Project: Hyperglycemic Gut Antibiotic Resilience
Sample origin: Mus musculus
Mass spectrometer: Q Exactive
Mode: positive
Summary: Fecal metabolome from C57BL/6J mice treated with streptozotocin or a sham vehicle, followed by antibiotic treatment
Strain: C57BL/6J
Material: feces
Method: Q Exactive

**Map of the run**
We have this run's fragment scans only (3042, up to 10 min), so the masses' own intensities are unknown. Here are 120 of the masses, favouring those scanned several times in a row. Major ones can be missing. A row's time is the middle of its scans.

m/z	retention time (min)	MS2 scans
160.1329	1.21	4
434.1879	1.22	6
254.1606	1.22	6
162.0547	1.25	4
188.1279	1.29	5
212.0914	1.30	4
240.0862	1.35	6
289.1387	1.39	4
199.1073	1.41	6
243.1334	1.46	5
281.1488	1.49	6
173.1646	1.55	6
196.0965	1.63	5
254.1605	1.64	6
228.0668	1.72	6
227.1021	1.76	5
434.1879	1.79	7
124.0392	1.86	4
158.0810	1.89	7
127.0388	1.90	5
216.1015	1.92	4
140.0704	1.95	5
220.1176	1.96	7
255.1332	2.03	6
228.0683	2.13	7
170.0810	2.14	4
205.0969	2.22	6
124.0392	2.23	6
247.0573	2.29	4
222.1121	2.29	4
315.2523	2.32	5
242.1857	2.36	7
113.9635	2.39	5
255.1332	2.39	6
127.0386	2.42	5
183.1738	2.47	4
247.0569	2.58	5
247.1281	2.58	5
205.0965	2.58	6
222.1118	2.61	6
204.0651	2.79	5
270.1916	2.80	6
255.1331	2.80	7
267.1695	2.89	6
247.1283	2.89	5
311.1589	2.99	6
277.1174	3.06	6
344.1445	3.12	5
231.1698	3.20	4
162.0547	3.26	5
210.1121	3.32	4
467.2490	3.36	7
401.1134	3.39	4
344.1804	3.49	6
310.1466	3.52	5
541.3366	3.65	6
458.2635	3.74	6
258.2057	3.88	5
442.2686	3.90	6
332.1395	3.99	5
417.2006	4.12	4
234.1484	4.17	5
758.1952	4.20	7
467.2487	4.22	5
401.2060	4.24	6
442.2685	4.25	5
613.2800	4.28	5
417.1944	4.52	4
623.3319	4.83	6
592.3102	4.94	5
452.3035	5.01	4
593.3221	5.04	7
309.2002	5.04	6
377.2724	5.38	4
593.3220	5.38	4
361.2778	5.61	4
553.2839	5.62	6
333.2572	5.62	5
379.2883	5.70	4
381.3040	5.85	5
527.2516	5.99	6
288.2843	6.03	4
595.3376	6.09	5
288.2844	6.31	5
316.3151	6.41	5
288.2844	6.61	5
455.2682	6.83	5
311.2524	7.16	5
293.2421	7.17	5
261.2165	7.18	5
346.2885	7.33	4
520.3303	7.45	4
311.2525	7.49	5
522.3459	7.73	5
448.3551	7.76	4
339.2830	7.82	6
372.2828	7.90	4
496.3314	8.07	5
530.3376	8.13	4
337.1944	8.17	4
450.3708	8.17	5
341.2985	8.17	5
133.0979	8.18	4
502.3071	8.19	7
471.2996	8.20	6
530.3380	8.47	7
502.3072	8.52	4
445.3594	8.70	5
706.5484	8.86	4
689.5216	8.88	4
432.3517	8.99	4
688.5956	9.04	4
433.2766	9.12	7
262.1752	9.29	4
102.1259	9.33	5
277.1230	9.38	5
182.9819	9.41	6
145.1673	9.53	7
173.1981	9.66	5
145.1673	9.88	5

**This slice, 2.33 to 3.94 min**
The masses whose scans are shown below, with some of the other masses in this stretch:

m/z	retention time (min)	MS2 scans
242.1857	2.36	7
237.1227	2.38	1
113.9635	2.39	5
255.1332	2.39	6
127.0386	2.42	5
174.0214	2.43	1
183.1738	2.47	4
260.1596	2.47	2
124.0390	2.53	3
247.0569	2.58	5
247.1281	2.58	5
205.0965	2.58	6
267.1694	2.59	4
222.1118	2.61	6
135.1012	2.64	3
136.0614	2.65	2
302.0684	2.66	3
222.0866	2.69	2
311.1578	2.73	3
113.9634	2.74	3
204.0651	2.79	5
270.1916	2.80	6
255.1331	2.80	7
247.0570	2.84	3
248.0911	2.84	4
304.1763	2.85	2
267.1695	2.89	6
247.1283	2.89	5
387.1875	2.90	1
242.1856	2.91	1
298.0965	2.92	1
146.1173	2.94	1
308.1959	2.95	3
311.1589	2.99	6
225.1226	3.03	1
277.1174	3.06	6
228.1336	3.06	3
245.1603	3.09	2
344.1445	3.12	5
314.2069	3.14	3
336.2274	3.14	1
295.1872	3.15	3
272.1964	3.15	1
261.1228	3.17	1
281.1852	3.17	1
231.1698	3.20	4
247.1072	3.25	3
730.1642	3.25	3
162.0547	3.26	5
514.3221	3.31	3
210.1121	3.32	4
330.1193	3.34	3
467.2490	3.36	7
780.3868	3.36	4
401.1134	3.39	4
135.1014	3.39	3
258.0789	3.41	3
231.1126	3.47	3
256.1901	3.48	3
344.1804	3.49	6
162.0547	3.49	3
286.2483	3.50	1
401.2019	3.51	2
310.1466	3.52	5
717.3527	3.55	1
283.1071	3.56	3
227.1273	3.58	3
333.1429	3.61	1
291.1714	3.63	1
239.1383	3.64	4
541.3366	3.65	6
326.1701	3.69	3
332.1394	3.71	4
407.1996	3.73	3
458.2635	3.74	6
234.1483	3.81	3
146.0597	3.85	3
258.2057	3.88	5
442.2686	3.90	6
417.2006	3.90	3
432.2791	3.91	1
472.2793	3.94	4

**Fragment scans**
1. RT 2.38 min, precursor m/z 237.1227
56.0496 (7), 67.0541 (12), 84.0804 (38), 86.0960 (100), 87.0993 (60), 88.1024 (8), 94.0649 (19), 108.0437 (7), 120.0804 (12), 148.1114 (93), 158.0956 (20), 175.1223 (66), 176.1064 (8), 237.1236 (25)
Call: The ion is C12H17N2O3+. Confidence 0.99.
Annotated peaks:
- 56.0496 = C3H6N+
- 67.0541 = C5H7+
- 84.0804 = C5H10N+
- 86.0960 = C5H12N+
- 94.0649 = C6H8N+
- 108.0437 = C6H6NO+
- 120.0804 = C8H10N+
- 148.1114 = C10H14N+ loss of C2H3NO3
- 158.0956 = C11H12N+ loss of CH5NO3
- 175.1223 = C11H15N2+ loss of CH2O3
- 176.1064 = C11H14NO+ loss of CH3NO2
- 237.1236 = C12H17N2O3+ precursor

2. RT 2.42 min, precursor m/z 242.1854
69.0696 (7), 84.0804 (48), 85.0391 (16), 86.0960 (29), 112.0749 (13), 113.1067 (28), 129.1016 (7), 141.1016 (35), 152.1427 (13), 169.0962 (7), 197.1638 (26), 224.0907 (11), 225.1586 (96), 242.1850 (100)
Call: C12H24N3O2+; most likely C12H23N3O2 as [M+H]+. No structure assigned. Confidence 0.72.
Possible structures for C12H23N3O2 [M+H]+ (probability):
- 3-(4-aminobutyl)-6-(2-methylpropyl)piperazine-2,5-dione, CC(C)CC1NC(=O)C(CCCCN)NC1=O 0.40
- 3-(4-aminobutyl)-6-[(2S)-butan-2-yl]piperazine-2,5-dione, CCC(C)C1NC(=O)C(CCCCN)NC1=O (in silico) 0.10
- not listed 0.50
Annotated peaks:
- 69.0696 = C5H9+
- 84.0804 = C5H10N+
- 85.0391 = C3H5N2O+
- 86.0960 = C5H12N+
- 112.0749 = C6H10NO+
- 113.1067 = C6H13N2+
- 129.1016 = C6H13N2O+
- 141.1016 = C7H13N2O+
- 152.1427 = C10H18N+ loss of C2H6N2O2
- 169.0962 = C8H13N2O2+ loss of C4H11N
- 197.1638 = C11H21N2O+ loss of CH3NO
- 225.1586 = C12H21N2O2+ loss of NH3
- 242.1850 = C12H24N3O2+ precursor

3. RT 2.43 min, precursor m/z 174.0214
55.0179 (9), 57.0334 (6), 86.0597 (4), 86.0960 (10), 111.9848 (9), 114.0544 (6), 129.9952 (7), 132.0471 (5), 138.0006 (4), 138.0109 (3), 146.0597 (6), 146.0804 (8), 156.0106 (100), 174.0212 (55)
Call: Tentatively 2-(1-hydroxyethyl)-1,3-thiazole-4-carboxylic acid, CC(O)c1nc(C(=O)O)cs1 (C6H7NO3S, [M+H]+). Confidence 0.54.
Possible structures for C6H7NO3S [M+H]+ (probability):
- 2-(1-hydroxyethyl)-1,3-thiazole-4-carboxylic acid, CC(O)c1nc(C(=O)O)cs1 0.54
- not listed 0.46
Annotated peaks:
- 55.0179 = C3H3O+
- 57.0334 = C3H5O+
- 86.0597 = C4H8NO+ loss of C2O2S
- 111.9848 = C4H2NOS+ loss of C2H6O2
- 114.0544 = C5H8NO2+ loss of COS
- 129.9952 = C4H4NO2S+ loss of C2H4O
- 138.0006 = C6H4NOS+ loss of 2 H2O
- 156.0106 = C6H6NO2S+ loss of H2O
- 174.0212 = C6H8NO3S+ precursor

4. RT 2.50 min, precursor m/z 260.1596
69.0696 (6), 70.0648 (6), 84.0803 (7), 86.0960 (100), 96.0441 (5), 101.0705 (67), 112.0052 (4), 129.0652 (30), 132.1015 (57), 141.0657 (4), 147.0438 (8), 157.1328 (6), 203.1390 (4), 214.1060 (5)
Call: C11H22N3O4+; most likely C11H21N3O4 as [M+H]+. No structure assigned. Confidence 0.97.
Annotated peaks:
- 69.0696 = C5H9+
- 70.0648 = C4H8N+
- 84.0803 = C5H10N+
- 86.0960 = C5H12N+
- 96.0441 = C5H6NO+
- 101.0705 = C4H9N2O+
- 129.0652 = C5H9N2O2+
- 132.1015 = C6H14NO2+
- 157.1328 = C8H17N2O+
- 203.1390 = C9H19N2O3+ loss of C2H3NO
- 214.1060 = C10H16NO4+ loss of CH6N2

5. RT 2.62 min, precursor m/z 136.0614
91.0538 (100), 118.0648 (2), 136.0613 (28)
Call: The ion is C5H6N5+. Much of the strong signal is not assigned to this ion.

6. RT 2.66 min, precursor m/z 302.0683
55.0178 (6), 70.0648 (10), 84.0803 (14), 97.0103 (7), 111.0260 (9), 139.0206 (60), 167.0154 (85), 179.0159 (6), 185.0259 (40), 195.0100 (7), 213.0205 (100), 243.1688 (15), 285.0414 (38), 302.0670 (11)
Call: The ion is best explained as C12H16NO6S+.
Annotated peaks:
- 55.0178 = C3H3O+
- 97.0103 = C5H5S+
- 111.0260 = C6H7S+
- 139.0206 = C7H7OS+
- 167.0154 = C8H7O2S+
- 179.0159 = C9H7O2S+
- 185.0259 = C8H9O3S+
- 195.0100 = C9H7O3S+
- 213.0205 = C9H9O4S+ loss of C3H7NO2
- 285.0414 = C12H13O6S+ loss of NH3
- 302.0670 = C12H16NO6S+ precursor

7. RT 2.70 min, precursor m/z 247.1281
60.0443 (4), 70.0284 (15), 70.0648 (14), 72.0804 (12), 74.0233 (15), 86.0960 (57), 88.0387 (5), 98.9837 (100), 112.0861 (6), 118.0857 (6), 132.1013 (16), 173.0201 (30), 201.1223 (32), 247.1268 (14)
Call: C10H19N2O5+; most likely C10H18N2O5 as [M+H]+. No structure assigned. A better scan would help confirm this. Confidence 0.84.
Possible structures for C10H18N2O5 [M+H]+ (probability):
- Asp-Ile, CCC(C)C(NC(=O)C(N)CC(=O)O)C(=O)O 0.08
- beta-Aspartylleucine, CC(C)CC(NC(=O)CC(N)C(=O)O)C(=O)O 0.06
- aspartylleucine, CC(C)CC(NC(=O)C(N)CC(=O)O)C(=O)O 0.06
- beta-Asp-Ile, CCC(C)C(NC(=O)CC(N)C(=O)O)C(=O)O 0.06
- Leu-Asp, CC(C)CC(N)C(=O)NC(CC(=O)O)C(=O)O 0.05
- not listed 0.69
Annotated peaks:
- 70.0284 = C3H4NO+
- 70.0648 = C4H8N+
- 72.0804 = C4H10N+
- 74.0233 = C2H4NO2+
- 86.0960 = C5H12N+
- 88.0387 = C3H6NO2+
- 118.0857 = C5H12NO2+
- 132.1013 = C6H14NO2+
- 201.1223 = C9H17N2O3+ loss of CH2O2
- 247.1268 = C10H19N2O5+ precursor

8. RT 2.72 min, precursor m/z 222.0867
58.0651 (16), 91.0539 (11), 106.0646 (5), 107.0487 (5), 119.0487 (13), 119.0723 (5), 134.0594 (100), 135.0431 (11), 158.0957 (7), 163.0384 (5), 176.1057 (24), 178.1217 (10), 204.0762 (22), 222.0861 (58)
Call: C10H12N3O3+; most likely C10H11N3O3 as [M+H]+. No structure assigned. Confidence 0.86.
Annotated peaks:
- 58.0651 = C3H8N+
- 91.0539 = C7H7+
- 106.0646 = C7H8N+
- 107.0487 = C7H7O+
- 119.0487 = C8H7O+
- 134.0594 = C8H8NO+ loss of C2H4N2O2
- 135.0431 = C8H7O2+ loss of C2H5N3O
- 163.0384 = C9H7O3+ loss of CH5N3
- 204.0762 = C10H10N3O2+ loss of H2O
- 222.0861 = C10H12N3O3+ precursor

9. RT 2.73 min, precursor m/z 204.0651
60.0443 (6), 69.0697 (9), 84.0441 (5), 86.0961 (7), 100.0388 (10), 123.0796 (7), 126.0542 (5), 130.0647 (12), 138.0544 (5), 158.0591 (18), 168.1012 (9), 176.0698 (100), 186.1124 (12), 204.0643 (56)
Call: C11H10NO3+; most likely C11H9NO3 as [M+H]+. No structure assigned. Confidence 0.98.
Annotated peaks:
- 84.0441 = C4H6NO+
- 100.0388 = C4H6NO2+
- 130.0647 = C9H8N+ loss of C2H2O3
- 138.0544 = C7H8NO2+ loss of C4H2O
- 158.0591 = C10H8NO+ loss of CH2O2
- 176.0698 = C10H10NO2+ loss of CO
- 204.0643 = C11H10NO3+ precursor

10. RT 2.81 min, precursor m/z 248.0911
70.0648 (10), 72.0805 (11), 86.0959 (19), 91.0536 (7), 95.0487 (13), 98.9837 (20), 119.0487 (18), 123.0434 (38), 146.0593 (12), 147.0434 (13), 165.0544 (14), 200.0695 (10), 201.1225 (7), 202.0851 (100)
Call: C13H14NO4+; most likely C13H13NO4 as [M+H]+. No structure assigned. Confidence 0.92. Class: Carboxylic acids and derivatives.
Annotated peaks:
- 70.0648 = C4H8N+
- 91.0536 = C7H7+
- 95.0487 = C6H7O+
- 119.0487 = C8H7O+
- 123.0434 = C7H7O2+
- 146.0593 = C9H8NO+
- 147.0434 = C9H7O2+
- 165.0544 = C9H9O3+ loss of C4H5NO
- 200.0695 = C12H10NO2+ loss of CH4O2
- 202.0851 = C12H12NO2+ loss of CH2O2

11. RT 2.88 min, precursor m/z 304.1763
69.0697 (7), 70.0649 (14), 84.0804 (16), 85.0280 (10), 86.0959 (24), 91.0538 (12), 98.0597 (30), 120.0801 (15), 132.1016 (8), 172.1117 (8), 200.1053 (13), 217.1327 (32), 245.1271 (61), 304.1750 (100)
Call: C15H22N5O2+; most likely C15H21N5O2 as [M+H]+. No structure assigned. Confidence 0.75.
Possible structures for C15H21N5O2 [M+H]+ (probability):
- N=C(N)NCCCC1NC(=O)C(Cc2ccccc2)NC1=O 0.48
- not listed 0.52
Annotated peaks:
- 69.0697 = C5H9+
- 70.0649 = C4H8N+
- 84.0804 = C5H10N+
- 85.0280 = C4H5O2+
- 86.0959 = C5H12N+
- 91.0538 = C7H7+
- 98.0597 = C5H8NO+
- 120.0801 = C8H10N+
- 132.1016 = C6H14NO2+
- 172.1117 = C12H14N+
- 217.1327 = C13H17N2O+ loss of C2H5N3O
- 245.1271 = C14H17N2O2+ loss of CH5N3
- 304.1750 = C15H22N5O2+ precursor

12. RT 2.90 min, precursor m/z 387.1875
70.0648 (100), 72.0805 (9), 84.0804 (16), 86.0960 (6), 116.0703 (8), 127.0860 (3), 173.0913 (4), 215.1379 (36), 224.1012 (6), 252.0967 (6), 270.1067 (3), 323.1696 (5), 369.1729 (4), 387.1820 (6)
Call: C16H27N4O7+; most likely C16H26N4O7 as [M+H]+. No structure assigned. Confidence 0.99. Class: Polypeptides.
Possible structures for C16H26N4O7 [M+H]+ (probability):
- CC(C)C(NC(=O)C1CCCN1C(=O)CNC(=O)C(N)CC(=O)O)C(=O)O (in silico) 0.19
- not listed 0.81
Annotated peaks:
- 70.0648 = C4H8N+
- 72.0805 = C4H10N+
- 84.0804 = C5H10N+
- 86.0960 = C5H12N+
- 116.0703 = C5H10NO2+
- 173.0913 = C7H13N2O3+
- 215.1379 = C10H19N2O3+
- 224.1012 = C10H14N3O3+
- 252.0967 = C11H14N3O4+
- 323.1696 = C15H23N4O4+ loss of CH2O2 + H2O
- 387.1820 = C16H27N4O7+ precursor

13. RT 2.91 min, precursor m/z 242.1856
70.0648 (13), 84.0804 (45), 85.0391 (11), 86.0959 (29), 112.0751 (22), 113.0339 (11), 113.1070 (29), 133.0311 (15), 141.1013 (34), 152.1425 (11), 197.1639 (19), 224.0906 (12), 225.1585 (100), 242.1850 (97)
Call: C12H24N3O2+; most likely C12H23N3O2 as [M+H]+. No structure assigned. Confidence 0.72.
Possible structures for C12H23N3O2 [M+H]+ (probability):
- 3-(4-aminobutyl)-6-(2-methylpropyl)piperazine-2,5-dione, CC(C)CC1NC(=O)C(CCCCN)NC1=O 0.40
- 3-(4-aminobutyl)-6-[(2S)-butan-2-yl]piperazine-2,5-dione, CCC(C)C1NC(=O)C(CCCCN)NC1=O (in silico) 0.10
- not listed 0.50
Annotated peaks:
- 70.0648 = C4H8N+
- 84.0804 = C5H10N+
- 85.0391 = C3H5N2O+
- 86.0959 = C5H12N+
- 112.0751 = C6H10NO+
- 113.0339 = C4H5N2O2+
- 113.1070 = C6H13N2+
- 141.1013 = C7H13N2O+
- 152.1425 = C10H18N+ loss of C2H6N2O2
- 197.1639 = C11H21N2O+ loss of CH3NO
- 225.1585 = C12H21N2O2+ loss of NH3
- 242.1850 = C12H24N3O2+ precursor

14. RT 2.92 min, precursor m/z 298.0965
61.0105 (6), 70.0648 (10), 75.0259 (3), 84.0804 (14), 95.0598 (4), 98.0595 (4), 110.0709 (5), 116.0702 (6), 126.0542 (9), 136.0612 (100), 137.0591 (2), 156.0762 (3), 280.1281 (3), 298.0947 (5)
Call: Formula C11H15N5O3S, ion [M+H]+. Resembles 5'-methylthioadenosine (CSCC1OC(n2cnc3c(N)ncnc32)C(O)C1O) but not peak for peak; possibly an isomer.
Annotated peaks:
- 61.0105 = C2H5S+
- 75.0259 = C3H7S+
- 136.0612 = C5H6N5+
- 298.0947 = C11H16N5O3S+ precursor

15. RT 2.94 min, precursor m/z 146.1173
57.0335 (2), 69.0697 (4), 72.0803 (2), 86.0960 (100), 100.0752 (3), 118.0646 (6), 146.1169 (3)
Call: The ion is C7H16NO2+. Confidence 1.00. Class: Carboxylic acids and derivatives.
Annotated peaks:
- 86.0960 = C5H12N+ loss of C2H4O2
- 146.1169 = C7H16NO2+ precursor

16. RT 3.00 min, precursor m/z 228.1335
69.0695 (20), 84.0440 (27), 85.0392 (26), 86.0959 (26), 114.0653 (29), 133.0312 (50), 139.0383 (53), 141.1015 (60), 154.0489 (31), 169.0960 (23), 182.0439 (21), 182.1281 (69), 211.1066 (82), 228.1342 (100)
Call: Best ion formula, uncertain: C10H18N3O3+. Confidence 0.87.
Annotated peaks:
- 69.0695 = C5H9+
- 84.0440 = C4H6NO+
- 85.0392 = C3H5N2O+
- 86.0959 = C5H12N+
- 114.0653 = C4H8N3O+
- 139.0383 = C7H7O3+ loss of C3H11N3
- 141.1015 = C7H13N2O+ loss of C3H5NO2
- 154.0489 = C7H8NO3+ loss of C3H10N2
- 169.0960 = C8H13N2O2+ loss of C2H5NO
- 182.1281 = C9H16N3O+ loss of CH2O2
- 211.1066 = C10H15N2O3+ loss of NH3
- 228.1342 = C10H18N3O3+ precursor

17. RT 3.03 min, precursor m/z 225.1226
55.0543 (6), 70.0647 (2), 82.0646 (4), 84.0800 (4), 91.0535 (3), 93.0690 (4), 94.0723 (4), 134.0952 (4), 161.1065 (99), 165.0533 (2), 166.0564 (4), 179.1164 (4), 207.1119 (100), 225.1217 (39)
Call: C11H17N2O3+; most likely C11H16N2O3 as [M+H]+. No structure assigned. Confidence 0.90.
Annotated peaks:
- 55.0543 = C4H7+
- 93.0690 = C7H9+
- 134.0952 = C9H12N+ loss of C2H5NO3
- 161.1065 = C10H13N2+ loss of CH2O2 + H2O
- 179.1164 = C10H15N2O+ loss of CH2O2
- 207.1119 = C11H15N2O2+ loss of H2O
- 225.1217 = C11H17N2O3+ precursor

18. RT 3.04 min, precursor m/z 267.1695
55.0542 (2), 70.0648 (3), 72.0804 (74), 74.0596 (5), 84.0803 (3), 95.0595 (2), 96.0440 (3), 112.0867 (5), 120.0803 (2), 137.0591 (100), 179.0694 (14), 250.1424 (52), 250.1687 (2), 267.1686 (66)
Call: The ion is C14H23N2O3+. Confidence 1.00. Class: Phenols.
Annotated peaks:
- 72.0804 = C4H10N+
- 74.0596 = C3H8NO+
- 137.0591 = C8H9O2+
- 179.0694 = C10H11O3+ loss of C4H12N2
- 250.1424 = C14H20NO3+ loss of NH3
- 267.1686 = C14H23N2O3+ precursor

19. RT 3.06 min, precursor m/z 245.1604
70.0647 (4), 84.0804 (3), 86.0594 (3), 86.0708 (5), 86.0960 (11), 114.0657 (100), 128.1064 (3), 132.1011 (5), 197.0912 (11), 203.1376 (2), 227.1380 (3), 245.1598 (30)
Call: C10H21N4O3+; most likely C10H20N4O3 as [M+H]+. No structure assigned. Confidence 0.97.
Possible structures for C10H20N4O3 [M+H]+ (probability):
- CCC(C)C(NC(=O)CN(C)C(=N)N)C(=O)O 0.11
- CC(C)CC(NC(=O)CN(C)C(=N)N)C(=O)O 0.10
- not listed 0.79
Annotated peaks:
- 86.0708 = C3H8N3+
- 86.0960 = C5H12N+
- 114.0657 = C4H8N3O+
- 132.1011 = C6H14NO2+
- 245.1598 = C10H21N4O3+ precursor

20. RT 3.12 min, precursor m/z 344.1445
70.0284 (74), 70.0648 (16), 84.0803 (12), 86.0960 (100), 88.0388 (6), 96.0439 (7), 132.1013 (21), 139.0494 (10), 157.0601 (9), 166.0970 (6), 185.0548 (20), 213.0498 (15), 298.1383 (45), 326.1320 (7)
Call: The ion is C14H22N3O7+. This ion alone may not settle the call. Confidence 0.92.
Annotated peaks:
- 70.0284 = C3H4NO+
- 70.0648 = C4H8N+
- 84.0803 = C5H10N+
- 86.0960 = C5H12N+
- 88.0388 = C3H6NO2+
- 96.0439 = C5H6NO+
- 132.1013 = C6H14NO2+
- 139.0494 = C6H7N2O2+
- 157.0601 = C6H9N2O3+
- 166.0970 = C8H12N3O+
- 185.0548 = C7H9N2O4+
- 213.0498 = C8H9N2O5+
- 298.1383 = C13H20N3O5+ loss of CH2O2

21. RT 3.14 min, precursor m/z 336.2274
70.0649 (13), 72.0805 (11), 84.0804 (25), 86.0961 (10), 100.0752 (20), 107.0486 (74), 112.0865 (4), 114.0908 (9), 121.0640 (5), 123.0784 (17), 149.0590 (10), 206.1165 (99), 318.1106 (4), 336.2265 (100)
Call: C18H30N3O3+; most likely C18H29N3O3 as [M+H]+. No structure assigned. Confidence 0.96.
Possible structures for C18H29N3O3 [M+H]+ (probability):
- CC(=O)NCCCCNCCCNC(=O)CCc1ccc(O)cc1 (in silico) 0.20
- CC(=O)NCCCNCCCCNC(=O)CCc1ccc(O)cc1 (in silico) 0.03
- not listed 0.77
Annotated peaks:
- 70.0649 = C4H8N+
- 72.0805 = C4H10N+
- 84.0804 = C5H10N+
- 86.0961 = C5H12N+
- 100.0752 = C5H10NO+
- 107.0486 = C7H7O+
- 114.0908 = C6H12NO+
- 121.0640 = C8H9O+
- 123.0784 = C6H9N3+•
- 149.0590 = C9H9O2+
- 206.1165 = C12H16NO2+
- 336.2265 = C18H30N3O3+ precursor

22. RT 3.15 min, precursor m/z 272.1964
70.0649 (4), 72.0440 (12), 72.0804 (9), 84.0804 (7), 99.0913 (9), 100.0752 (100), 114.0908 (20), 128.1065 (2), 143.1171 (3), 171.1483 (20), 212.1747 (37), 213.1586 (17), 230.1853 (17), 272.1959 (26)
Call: Tentatively N-[4-[3-acetamidopropyl(acetyl)amino]butyl]acetamide, CC(=O)NCCCCN(CCCNC(C)=O)C(C)=O (C13H25N3O3, [M+H]+). Confidence 0.55.
Possible structures for C13H25N3O3 [M+H]+ (probability):
- N-[4-[3-acetamidopropyl(acetyl)amino]butyl]acetamide, CC(=O)NCCCCN(CCCNC(C)=O)C(C)=O 0.55
- not listed 0.45
Annotated peaks:
- 70.0649 = C4H8N+
- 72.0440 = C3H6NO+
- 72.0804 = C4H10N+
- 84.0804 = C5H10N+
- 99.0913 = C5H11N2+
- 100.0752 = C5H10NO+
- 114.0908 = C6H12NO+
- 171.1483 = C9H19N2O+
- 212.1747 = C11H22N3O+ loss of C2H4O2
- 213.1586 = C11H21N2O2+ loss of C2H5NO
- 230.1853 = C11H24N3O2+ loss of C2H2O
- 272.1959 = C13H26N3O3+ precursor

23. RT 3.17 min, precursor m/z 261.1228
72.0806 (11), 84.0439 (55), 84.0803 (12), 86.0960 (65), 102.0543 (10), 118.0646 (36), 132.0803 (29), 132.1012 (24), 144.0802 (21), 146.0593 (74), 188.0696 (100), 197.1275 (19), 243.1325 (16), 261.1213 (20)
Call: The ion is C14H17N2O3+. Confidence 0.99.
Annotated peaks:
- 72.0806 = C4H10N+
- 84.0439 = C4H6NO+
- 84.0803 = C5H10N+
- 86.0960 = C5H12N+
- 102.0543 = C4H8NO2+
- 118.0646 = C8H8N+
- 132.0803 = C9H10N+
- 144.0802 = C10H10N+
- 146.0593 = C9H8NO+
- 188.0696 = C11H10NO2+ loss of C3H7NO
- 261.1213 = C14H17N2O3+ precursor

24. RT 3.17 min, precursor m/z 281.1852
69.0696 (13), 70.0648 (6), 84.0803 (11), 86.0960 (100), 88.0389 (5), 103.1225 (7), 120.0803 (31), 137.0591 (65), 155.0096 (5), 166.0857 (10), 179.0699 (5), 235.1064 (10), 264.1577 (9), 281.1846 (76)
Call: The ion is C15H25N2O3+. Confidence 0.99.
Annotated peaks:
- 69.0696 = C5H9+
- 70.0648 = C4H8N+
- 84.0803 = C5H10N+
- 86.0960 = C5H12N+
- 88.0389 = C3H6NO2+
- 103.1225 = C5H15N2+
- 120.0803 = C8H10N+
- 137.0591 = C8H9O2+
- 166.0857 = C9H12NO2+
- 179.0699 = C10H11O3+
- 264.1577 = C15H22NO3+ loss of NH3
- 281.1846 = C15H25N2O3+ precursor

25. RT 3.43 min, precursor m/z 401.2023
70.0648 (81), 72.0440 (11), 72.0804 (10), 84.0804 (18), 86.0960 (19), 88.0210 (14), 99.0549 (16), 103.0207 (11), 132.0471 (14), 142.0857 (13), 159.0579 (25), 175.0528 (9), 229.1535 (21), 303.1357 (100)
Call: C17H29N4O7+; most likely C17H28N4O7 as [M+H]+. No structure assigned. A better scan would help confirm this. Confidence 0.90.
Annotated peaks:
- 70.0648 = C4H8N+
- 72.0440 = C3H6NO+
- 72.0804 = C4H10N+
- 84.0804 = C5H10N+
- 86.0960 = C5H12N+
- 99.0549 = C4H7N2O+
- 142.0857 = C7H12NO2+
- 229.1535 = C11H21N2O3+

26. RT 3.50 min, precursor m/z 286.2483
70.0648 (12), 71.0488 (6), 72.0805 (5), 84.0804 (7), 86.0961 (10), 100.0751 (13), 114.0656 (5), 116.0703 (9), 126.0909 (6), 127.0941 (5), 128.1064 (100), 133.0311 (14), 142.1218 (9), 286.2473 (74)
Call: Ranked ion formulas (unconfirmed): C15H32N3O2+, score 0.42. By mass alone: 142.1218 C8H16NO+, 128.1064 C7H14NO+, 126.0909 C7H12NO+, 116.0703 C5H10NO2+, 114.0656 C4H8N3O+, 100.0751 C5H10NO+, 86.0961 C5H12N+, 84.0804 C5H10N+, 72.0805 C4H10N+, 71.0488 C4H7O+, 70.0648 C4H8N+.

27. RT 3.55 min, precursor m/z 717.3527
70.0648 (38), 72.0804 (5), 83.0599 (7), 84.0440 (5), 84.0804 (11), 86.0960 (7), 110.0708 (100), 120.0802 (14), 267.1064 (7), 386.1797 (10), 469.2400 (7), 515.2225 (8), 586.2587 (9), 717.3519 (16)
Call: By mass alone: 120.0802 C8H10N+, 110.0708 C5H8N3+, 86.0960 C5H12N+, 84.0804 C5H10N+, 84.0440 C4H6NO+, 83.0599 C4H7N2+, 72.0804 C4H10N+, 70.0648 C4H8N+.

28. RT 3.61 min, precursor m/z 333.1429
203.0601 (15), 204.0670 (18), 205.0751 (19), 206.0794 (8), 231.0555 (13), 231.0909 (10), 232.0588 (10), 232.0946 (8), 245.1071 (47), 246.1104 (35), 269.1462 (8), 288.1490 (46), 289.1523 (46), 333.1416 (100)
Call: C17H19FN3O3+; most likely C17H18FN3O3 as [M+H]+. No structure assigned. The selected precursor is its M+1 isotope peak. Confidence 0.93.

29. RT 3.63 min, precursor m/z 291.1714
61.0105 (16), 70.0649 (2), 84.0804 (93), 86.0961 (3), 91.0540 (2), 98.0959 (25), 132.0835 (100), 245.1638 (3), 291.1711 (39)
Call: By mass alone: 98.0959 C6H12N+, 84.0804 C5H10N+.

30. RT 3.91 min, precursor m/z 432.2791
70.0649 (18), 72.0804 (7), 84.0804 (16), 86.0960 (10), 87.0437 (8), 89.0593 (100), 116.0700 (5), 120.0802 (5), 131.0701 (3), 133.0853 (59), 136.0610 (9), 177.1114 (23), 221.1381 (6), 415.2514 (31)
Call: [M+NH4]+ of C18H38O10, probably Nonaethylene glycol, OCCOCCOCCOCCOCCOCCOCCOCCOCCO. Confidence 0.85.
Possible structures for C18H38O10 [M+NH4]+ (probability):
- Nonaethylene glycol, OCCOCCOCCOCCOCCOCCOCCOCCOCCO 0.85
- not listed 0.15
Annotated peaks:
- 87.0437 = C4H7O2+
- 89.0593 = C4H9O2+ from *CCOCCO
- 133.0853 = C6H13O3+ from *CCOCCOCCO
- 177.1114 = C8H17O4+ from *CCOCCOCCOCCO
- 221.1381 = C10H21O5+ from *CCOCCOCCOCCOCCO
- 415.2514 = C18H39O10+ loss of NH3

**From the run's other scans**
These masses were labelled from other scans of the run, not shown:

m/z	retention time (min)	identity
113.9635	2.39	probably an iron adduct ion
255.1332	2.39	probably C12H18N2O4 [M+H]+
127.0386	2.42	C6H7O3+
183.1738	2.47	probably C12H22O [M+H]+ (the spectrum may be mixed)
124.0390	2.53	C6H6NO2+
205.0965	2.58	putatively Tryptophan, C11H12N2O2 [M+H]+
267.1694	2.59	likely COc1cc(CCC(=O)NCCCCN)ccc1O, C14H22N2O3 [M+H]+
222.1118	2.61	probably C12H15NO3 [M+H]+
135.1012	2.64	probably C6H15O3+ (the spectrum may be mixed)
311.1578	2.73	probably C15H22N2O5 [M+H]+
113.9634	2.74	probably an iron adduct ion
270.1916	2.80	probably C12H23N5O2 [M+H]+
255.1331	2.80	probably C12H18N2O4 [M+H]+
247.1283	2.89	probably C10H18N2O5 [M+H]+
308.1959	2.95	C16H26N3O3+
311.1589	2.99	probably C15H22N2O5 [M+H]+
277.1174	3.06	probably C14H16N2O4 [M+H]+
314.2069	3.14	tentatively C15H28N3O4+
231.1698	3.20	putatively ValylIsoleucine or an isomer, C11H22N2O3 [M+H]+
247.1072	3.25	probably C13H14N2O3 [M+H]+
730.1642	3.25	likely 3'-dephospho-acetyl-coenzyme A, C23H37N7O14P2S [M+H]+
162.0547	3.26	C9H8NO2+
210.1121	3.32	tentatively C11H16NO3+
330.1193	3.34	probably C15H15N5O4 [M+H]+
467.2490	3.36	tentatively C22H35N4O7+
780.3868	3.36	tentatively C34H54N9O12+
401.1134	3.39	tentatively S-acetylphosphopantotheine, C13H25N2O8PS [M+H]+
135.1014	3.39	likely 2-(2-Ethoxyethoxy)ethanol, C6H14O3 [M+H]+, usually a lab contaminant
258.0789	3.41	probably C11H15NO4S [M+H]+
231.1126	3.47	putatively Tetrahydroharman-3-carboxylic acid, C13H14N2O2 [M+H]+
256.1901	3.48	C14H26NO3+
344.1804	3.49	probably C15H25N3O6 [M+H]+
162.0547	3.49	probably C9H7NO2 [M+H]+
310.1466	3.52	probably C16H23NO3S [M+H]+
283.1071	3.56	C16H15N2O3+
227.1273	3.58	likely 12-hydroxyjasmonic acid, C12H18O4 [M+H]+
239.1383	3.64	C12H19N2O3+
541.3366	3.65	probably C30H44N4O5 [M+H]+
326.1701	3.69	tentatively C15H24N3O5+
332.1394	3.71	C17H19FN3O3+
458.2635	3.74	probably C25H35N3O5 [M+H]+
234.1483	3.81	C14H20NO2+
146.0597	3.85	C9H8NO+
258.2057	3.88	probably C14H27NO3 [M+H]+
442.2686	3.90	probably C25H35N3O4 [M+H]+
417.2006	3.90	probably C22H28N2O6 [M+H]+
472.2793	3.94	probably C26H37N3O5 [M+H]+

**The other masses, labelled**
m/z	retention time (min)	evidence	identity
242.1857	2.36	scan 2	probably C12H23N3O2 [M+H]+
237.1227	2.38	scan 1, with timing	probably [M+H-H2O]+ of the molecule that gives 255.1332 (C12H18N2O4)
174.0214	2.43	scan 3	tentatively 2-(1-hydroxyethyl)-1,3-thiazole-4-carboxylic acid, C6H7NO3S [M+H]+
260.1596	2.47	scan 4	probably C11H21N3O4 [M+H]+
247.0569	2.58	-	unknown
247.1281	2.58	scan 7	probably C10H18N2O5 [M+H]+
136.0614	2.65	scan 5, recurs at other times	probably C5H6N5+ (the spectrum may be mixed) (perhaps background, or a peak's tail)
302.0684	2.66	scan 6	C12H16NO6S+
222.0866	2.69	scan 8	probably C10H11N3O3 [M+H]+
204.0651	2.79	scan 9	probably C11H9NO3 [M+H]+
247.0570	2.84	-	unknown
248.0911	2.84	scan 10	probably C13H13NO4 [M+H]+
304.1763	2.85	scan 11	probably C15H21N5O2 [M+H]+
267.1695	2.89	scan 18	C14H23N2O3+
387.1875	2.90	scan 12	probably C16H26N4O7 [M+H]+
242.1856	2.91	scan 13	probably C12H23N3O2 [M+H]+
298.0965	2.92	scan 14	tentatively 5'-methylthioadenosine or an isomer, C11H15N5O3S [M+H]+
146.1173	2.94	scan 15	C7H16NO2+
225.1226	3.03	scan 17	probably C11H16N2O3 [M+H]+
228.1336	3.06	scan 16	tentatively C10H18N3O3+
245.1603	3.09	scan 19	probably C10H20N4O3 [M+H]+
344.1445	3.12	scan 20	probably C14H22N3O7+
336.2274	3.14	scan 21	probably C18H29N3O3 [M+H]+
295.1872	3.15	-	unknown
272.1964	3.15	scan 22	tentatively N-[4-[3-acetamidopropyl(acetyl)amino]butyl]acetamide, C13H25N3O3 [M+H]+
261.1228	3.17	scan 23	C14H17N2O3+
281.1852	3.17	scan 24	C15H25N2O3+
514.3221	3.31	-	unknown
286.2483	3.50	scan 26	unknown
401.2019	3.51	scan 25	probably C17H28N4O7 [M+H]+
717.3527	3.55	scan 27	unknown
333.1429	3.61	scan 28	perhaps an isotope peak of C17H19FN3O3+
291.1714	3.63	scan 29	unknown
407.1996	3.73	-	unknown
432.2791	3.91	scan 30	likely Nonaethylene glycol, C18H38O10 [M+NH4]+, usually a lab contaminant

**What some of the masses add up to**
- At 2.39 min, 2 masses probably come from one molecule, C12H18N2O4: 255.1332 [M+H]+ and 237.1227 [M+H-H2O]+.